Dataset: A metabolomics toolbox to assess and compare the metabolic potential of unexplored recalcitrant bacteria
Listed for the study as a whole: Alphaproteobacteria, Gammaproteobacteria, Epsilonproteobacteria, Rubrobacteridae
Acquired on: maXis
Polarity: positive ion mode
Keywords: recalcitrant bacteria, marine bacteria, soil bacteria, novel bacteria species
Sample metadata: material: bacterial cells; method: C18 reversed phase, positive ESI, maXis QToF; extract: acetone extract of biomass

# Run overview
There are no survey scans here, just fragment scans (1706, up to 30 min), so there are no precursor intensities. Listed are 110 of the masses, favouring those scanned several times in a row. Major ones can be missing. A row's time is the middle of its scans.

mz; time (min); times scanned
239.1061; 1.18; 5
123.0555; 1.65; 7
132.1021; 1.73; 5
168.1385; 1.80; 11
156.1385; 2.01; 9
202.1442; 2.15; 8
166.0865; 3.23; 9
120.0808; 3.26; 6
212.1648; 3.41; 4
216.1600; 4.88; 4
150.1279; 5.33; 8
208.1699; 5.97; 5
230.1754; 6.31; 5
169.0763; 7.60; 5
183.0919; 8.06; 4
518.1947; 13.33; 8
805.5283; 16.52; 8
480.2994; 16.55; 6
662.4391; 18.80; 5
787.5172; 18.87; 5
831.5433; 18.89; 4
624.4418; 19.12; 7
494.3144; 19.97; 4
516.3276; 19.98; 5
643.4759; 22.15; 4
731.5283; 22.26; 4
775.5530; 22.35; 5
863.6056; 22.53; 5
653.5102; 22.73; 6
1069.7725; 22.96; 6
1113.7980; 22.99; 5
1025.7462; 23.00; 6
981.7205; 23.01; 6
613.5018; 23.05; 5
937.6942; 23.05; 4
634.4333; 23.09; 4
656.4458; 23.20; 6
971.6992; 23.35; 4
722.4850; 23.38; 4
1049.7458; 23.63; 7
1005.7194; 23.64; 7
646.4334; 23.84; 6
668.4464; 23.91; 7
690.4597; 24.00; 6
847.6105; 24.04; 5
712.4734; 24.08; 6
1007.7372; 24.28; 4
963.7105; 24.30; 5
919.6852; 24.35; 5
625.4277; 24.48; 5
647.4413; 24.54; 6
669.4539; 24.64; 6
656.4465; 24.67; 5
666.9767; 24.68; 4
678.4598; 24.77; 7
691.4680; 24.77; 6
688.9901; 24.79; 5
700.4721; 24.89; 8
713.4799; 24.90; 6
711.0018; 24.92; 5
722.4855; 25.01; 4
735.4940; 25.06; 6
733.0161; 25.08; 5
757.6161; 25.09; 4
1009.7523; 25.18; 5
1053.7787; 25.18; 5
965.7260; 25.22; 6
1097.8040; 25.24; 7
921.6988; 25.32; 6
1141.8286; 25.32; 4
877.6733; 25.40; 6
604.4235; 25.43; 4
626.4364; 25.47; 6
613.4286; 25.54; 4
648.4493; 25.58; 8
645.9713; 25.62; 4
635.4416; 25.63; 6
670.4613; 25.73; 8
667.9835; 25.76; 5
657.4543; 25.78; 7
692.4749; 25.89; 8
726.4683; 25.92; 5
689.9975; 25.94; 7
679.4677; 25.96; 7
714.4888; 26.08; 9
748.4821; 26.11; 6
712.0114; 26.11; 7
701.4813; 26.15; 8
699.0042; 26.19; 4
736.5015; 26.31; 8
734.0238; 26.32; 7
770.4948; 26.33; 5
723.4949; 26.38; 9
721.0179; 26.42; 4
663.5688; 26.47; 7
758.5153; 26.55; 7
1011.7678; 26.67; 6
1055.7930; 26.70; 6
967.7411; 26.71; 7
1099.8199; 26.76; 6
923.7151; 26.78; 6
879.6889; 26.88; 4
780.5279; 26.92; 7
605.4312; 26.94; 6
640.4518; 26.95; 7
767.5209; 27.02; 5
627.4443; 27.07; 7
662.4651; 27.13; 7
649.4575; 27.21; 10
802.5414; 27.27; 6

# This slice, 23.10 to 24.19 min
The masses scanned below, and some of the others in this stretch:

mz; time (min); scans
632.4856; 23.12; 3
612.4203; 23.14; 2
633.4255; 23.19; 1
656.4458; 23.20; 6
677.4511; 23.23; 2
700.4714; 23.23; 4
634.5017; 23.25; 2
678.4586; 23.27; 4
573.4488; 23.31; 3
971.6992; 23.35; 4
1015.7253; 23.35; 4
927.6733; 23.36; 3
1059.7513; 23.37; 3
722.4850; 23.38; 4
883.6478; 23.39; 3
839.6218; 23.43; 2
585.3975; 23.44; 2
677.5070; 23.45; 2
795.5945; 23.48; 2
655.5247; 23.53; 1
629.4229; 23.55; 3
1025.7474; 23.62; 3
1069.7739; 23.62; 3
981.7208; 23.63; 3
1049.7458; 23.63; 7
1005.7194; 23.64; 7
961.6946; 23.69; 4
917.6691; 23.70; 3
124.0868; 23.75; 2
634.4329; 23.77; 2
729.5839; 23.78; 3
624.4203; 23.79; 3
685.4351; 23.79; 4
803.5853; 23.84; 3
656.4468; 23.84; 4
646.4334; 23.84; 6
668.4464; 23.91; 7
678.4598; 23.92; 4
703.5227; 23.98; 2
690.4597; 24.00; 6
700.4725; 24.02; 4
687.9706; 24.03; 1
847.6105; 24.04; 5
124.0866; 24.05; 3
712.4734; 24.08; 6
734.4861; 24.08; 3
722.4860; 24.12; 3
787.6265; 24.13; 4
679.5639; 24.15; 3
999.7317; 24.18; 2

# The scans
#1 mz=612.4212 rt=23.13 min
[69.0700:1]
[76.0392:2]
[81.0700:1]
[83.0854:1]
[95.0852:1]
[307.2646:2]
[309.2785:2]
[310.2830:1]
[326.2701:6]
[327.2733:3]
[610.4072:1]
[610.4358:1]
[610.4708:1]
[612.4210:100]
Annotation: Small ions: 95.0852 C7H11+, 83.0854 C6H11+, 81.0700 C6H9+, 76.0392 C2H6NO2+, 69.0700 C5H9+.

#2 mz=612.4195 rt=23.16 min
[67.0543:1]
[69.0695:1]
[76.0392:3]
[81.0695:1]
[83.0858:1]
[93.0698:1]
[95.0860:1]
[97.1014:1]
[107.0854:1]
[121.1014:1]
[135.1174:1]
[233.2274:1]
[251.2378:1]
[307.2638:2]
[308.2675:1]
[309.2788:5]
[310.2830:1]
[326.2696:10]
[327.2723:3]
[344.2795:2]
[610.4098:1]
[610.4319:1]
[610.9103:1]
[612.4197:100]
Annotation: Small ions: 135.1174 C10H15+, 121.1014 C9H13+, 107.0854 C8H11+, 97.1014 C7H13+, 95.0860 C7H11+, 93.0698 C7H9+, 83.0858 C6H11+, 81.0695 C6H9+, 76.0392 C2H6NO2+, 69.0695 C5H9+, 67.0543 C5H7+.

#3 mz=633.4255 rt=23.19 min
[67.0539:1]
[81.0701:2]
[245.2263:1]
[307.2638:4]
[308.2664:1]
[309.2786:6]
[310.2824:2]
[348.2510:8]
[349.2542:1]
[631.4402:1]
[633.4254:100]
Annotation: Small ions: 81.0701 C6H9+, 67.0539 C5H7+.

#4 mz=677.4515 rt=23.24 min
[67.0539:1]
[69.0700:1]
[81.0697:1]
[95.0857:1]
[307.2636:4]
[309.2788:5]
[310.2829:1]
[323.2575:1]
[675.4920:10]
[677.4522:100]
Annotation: Small ions: 95.0857 C7H11+, 81.0697 C6H9+, 69.0700 C5H9+, 67.0539 C5H7+.

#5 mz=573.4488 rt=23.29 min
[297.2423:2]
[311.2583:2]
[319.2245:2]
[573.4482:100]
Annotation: Ion formula probably C34H62NaO5+.
Annotated peaks:
- 319.2245 C18H32NaO3+
- 573.4482 precursor

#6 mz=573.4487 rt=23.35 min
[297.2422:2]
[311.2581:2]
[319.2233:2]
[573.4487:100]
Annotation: Ion formula probably C34H62NaO5+.
Annotated peaks:
- 319.2233 C18H32NaO3+
- 573.4487 precursor

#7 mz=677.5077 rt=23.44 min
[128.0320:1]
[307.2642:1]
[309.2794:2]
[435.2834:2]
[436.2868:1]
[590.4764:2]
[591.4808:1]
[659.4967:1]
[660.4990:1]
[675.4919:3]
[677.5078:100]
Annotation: Likely formula C37H70N2O7 ([M+Na]+, ion C37H70N2NaO7+).
Structure candidates for C37H70N2O7 [M+Na]+, most likely first:
- CC(C)CCCCCCCCCCCC(=O)OC(CCCCCCCCCCCC(C)C)CC(=O)NCC(=O)NC(CO)C(=O)O 48%
- NAGlySer 15:0/17:0, CCCCCCCCCCCCCCC(=O)OC(CCCCCCCC)CCCCCCCC(=O)NCC(=O)NC(CO)C(=O)O 11%
- CCCC(C)CCCCCCCCCC(CC(=O)NCC(=O)NC(CO)C(=O)O)OC(=O)CCCCCCCCCCCC(C)C 6%
- other 35%
Annotated peaks:
- 128.0320 C3H7NNaO3+
- 307.2642 C20H35O2+
- 309.2794 C20H37O2+
- 435.2834 C22H40N2NaO5+
- 659.4967 C37H68N2NaO6+ loss of H2O
- 677.5078 precursor

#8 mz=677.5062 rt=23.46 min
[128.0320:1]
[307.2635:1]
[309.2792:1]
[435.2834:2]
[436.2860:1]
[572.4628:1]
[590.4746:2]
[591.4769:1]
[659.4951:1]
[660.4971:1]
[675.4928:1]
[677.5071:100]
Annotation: Likely formula C37H70N2O7 ([M+Na]+, ion C37H70N2NaO7+). Likely class: Carboxylic acids and derivatives.
Structure candidates for C37H70N2O7 [M+Na]+, most likely first:
- CC(C)CCCCCCCCCCCC(=O)OC(CCCCCCCCCCCC(C)C)CC(=O)NCC(=O)NC(CO)C(=O)O 48%
- NAGlySer 15:0/17:0, CCCCCCCCCCCCCCC(=O)OC(CCCCCCCC)CCCCCCCC(=O)NCC(=O)NC(CO)C(=O)O 11%
- CCCC(C)CCCCCCCCCC(CC(=O)NCC(=O)NC(CO)C(=O)O)OC(=O)CCCCCCCCCCCC(C)C 6%
- other 35%
Annotated peaks:
- 128.0320 C3H7NNaO3+
- 307.2635 C20H35O2+
- 309.2792 C20H37O2+
- 435.2834 C22H40N2NaO5+
- 572.4628 C34H63NNaO4+
- 590.4746 C34H65NNaO5+ loss of C3H5NO2
- 659.4951 C37H68N2NaO6+ loss of H2O
- 677.5071 precursor

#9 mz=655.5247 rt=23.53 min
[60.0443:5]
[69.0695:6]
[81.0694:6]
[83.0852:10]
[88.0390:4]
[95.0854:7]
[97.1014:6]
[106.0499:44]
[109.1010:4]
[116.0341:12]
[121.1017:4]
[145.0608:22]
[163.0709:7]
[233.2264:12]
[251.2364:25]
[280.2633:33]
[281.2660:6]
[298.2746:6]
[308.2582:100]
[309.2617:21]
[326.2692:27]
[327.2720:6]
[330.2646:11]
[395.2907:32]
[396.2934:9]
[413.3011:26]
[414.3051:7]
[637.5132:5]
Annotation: Comes out with scan 7, and the two masses fit one molecule, C37H70N2O7, as [M+Na]+ there and [M+H]+ here. The ion is then C37H71N2O7+.
Annotated peaks:
- 60.0443 C2H6NO+
- 69.0695 C5H9+
- 81.0694 C6H9+
- 83.0852 C6H11+
- 95.0854 C7H11+
- 97.1014 C7H13+
- 106.0499 C3H8NO3+
- 109.1010 C8H13+
- 116.0341 C4H6NO3+
- 121.1017 C9H13+
- 145.0608 C5H9N2O3+
- 163.0709 C5H11N2O4+
- 233.2264 C17H29+
- 251.2364 C17H31O+
- 280.2633 C18H34NO+
- 298.2746 C18H36NO2+
- 308.2582 C19H34NO2+
- 326.2692 C19H36NO3+
- 330.2646 C18H36NO4+
- 395.2907 C22H39N2O4+
- 413.3011 C22H41N2O5+
- 637.5132 C37H69N2O6+ loss of H2O

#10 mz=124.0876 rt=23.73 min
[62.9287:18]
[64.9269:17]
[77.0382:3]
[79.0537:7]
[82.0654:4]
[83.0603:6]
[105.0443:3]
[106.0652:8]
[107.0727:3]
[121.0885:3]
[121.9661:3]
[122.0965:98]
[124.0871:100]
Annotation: Ion formula probably C6H10N3+.

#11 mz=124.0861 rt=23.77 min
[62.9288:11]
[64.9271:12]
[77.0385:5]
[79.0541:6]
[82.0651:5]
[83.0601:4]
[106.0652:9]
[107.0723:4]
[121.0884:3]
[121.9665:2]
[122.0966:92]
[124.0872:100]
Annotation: Small ions: 82.0651 C5H8N+, 79.0541 C6H7+, 77.0385 C6H5+.

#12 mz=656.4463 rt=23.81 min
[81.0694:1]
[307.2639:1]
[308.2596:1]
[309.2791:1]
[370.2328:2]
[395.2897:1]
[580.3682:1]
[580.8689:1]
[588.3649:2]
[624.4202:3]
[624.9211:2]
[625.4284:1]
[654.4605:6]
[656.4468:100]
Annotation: Losses from the precursor: CH4O to 624.4202. Small ions: 81.0694 C6H9+.

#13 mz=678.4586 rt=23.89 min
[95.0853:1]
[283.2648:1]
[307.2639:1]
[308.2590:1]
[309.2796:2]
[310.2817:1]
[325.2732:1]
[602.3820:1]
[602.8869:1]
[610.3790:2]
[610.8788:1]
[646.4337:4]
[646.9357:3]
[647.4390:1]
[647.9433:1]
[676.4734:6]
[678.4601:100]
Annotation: Losses from the precursor: CH4O to 646.4337. Small ions: 95.0853 C7H11+.

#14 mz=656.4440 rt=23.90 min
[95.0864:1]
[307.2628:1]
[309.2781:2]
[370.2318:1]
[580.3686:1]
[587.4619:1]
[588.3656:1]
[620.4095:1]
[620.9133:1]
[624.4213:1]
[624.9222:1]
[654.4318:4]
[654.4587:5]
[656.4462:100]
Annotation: Losses from the precursor: CH4O to 624.4213. Small ions: 95.0864 C7H11+.

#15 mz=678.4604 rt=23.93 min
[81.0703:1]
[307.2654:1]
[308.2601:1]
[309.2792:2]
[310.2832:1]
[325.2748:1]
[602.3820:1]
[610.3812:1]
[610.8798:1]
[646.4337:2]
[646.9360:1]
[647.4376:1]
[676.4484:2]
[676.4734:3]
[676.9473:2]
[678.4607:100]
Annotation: Losses from the precursor: CH4O to 646.4337. Small ions: 81.0703 C6H9+.

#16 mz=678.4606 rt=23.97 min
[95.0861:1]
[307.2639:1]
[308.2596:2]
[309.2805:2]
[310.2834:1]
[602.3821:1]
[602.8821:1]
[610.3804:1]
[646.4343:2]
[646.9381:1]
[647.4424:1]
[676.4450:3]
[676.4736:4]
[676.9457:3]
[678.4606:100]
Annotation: Losses from the precursor: CH4O to 646.4343. Small ions: 95.0861 C7H11+.

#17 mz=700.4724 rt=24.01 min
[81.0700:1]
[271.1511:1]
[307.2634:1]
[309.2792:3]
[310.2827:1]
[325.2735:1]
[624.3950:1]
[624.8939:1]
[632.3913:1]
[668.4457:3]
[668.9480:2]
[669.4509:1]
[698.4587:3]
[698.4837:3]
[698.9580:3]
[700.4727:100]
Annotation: Losses from the precursor: CH4O to 668.4457. Small ions: 81.0700 C6H9+.

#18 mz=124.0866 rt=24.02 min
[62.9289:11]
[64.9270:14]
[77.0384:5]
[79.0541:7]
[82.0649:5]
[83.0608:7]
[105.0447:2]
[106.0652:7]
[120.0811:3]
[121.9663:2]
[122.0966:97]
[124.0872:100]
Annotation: Ion formula probably C6H10N3+.

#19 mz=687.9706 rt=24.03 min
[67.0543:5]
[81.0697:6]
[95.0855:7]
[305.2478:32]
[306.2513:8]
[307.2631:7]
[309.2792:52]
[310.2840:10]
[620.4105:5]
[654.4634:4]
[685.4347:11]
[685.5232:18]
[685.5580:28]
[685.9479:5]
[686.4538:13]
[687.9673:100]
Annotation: Small ions: 95.0855 C7H11+, 81.0697 C6H9+, 67.0543 C5H7+.

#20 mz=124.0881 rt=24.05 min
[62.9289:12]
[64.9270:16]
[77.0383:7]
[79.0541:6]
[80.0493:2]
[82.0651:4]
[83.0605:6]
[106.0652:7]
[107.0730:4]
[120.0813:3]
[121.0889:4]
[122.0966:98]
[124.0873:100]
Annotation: Small ions: 83.0605 C4H7N2+, 79.0541 C6H7+, 77.0383 C6H5+.

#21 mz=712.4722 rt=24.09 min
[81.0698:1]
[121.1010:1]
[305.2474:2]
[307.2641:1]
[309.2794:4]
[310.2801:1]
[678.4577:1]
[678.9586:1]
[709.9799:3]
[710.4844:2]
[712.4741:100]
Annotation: Small ions: 121.1010 C9H13+, 81.0698 C6H9+.

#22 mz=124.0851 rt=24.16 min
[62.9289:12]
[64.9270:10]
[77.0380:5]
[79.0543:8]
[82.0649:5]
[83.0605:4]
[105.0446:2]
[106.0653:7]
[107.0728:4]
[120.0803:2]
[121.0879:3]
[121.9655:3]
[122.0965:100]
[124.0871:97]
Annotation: Small ions: 79.0543 C6H7+.

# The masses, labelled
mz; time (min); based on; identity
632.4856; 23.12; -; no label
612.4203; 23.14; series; likely a PEG-type polymer or detergent, one of a series with steps of C2H4O
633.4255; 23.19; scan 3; no label
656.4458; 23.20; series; likely a PEG-type polymer or detergent, one of a series with steps of C2H4O
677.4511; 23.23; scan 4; no label
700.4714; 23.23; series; likely a PEG-type polymer or detergent, one of a series with steps of C2H4O
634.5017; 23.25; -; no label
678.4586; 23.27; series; likely a PEG-type polymer or detergent, one of a series with steps of C2H4O
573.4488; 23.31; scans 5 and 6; tentatively C34H62NaO5+
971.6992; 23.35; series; likely a PEG-type polymer or detergent, one of a series with steps of C2H4O
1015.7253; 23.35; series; likely a PEG-type polymer or detergent, one of a series with steps of C2H4O
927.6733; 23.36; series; likely a PEG-type polymer or detergent, one of a series with steps of C2H4O
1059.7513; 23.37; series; likely a PEG-type polymer or detergent, one of a series with steps of C2H4O
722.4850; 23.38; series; likely a PEG-type polymer or detergent, one of a series with steps of C2H4O
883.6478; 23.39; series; likely a PEG-type polymer or detergent, one of a series with steps of C2H4O
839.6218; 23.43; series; likely a PEG-type polymer or detergent, one of a series with steps of C2H4O
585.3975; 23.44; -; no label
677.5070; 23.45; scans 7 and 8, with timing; probably [M+Na]+ of the molecule that gives 655.5247 (C37H70N2O7)
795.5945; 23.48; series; likely a PEG-type polymer or detergent, one of a series with steps of C2H4O
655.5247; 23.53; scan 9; probably C37H70N2O7 [M+H]+
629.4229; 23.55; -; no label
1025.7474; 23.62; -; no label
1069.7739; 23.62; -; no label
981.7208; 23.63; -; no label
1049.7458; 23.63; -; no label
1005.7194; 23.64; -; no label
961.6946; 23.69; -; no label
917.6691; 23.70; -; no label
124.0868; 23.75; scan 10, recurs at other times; tentatively C6H10N3+ (perhaps background, or a peak's tail)
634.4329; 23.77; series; likely a PEG-type polymer or detergent, one of a series with steps of C2H4O
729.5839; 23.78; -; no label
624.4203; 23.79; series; likely a PEG-type polymer or detergent, one of a series with steps of C2H4O
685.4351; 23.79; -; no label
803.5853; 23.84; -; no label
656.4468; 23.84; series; likely a PEG-type polymer or detergent, one of a series with steps of C2H4O
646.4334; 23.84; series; likely a PEG-type polymer or detergent, one of a series with steps of C2H4O
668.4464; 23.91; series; likely a PEG-type polymer or detergent, one of a series with steps of C2H4O
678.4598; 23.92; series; likely a PEG-type polymer or detergent, one of a series with steps of C2H4O
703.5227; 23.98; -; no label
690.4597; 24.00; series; likely a PEG-type polymer or detergent, one of a series with steps of C2H4O
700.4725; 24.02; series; likely a PEG-type polymer or detergent, one of a series with steps of C2H4O
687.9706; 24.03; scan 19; no label
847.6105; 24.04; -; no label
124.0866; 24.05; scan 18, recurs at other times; tentatively C6H10N3+ (perhaps background, or a peak's tail)
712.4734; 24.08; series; likely a PEG-type polymer or detergent, one of a series with steps of C2H4O
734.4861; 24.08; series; likely a PEG-type polymer or detergent, one of a series with steps of C2H4O
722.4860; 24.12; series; likely a PEG-type polymer or detergent, one of a series with steps of C2H4O
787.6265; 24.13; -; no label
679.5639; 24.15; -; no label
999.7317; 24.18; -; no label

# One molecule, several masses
- At 23.53 min, 2 masses probably come from one molecule, C37H70N2O7: 655.5247 [M+H]+ and 677.5070 [M+Na]+.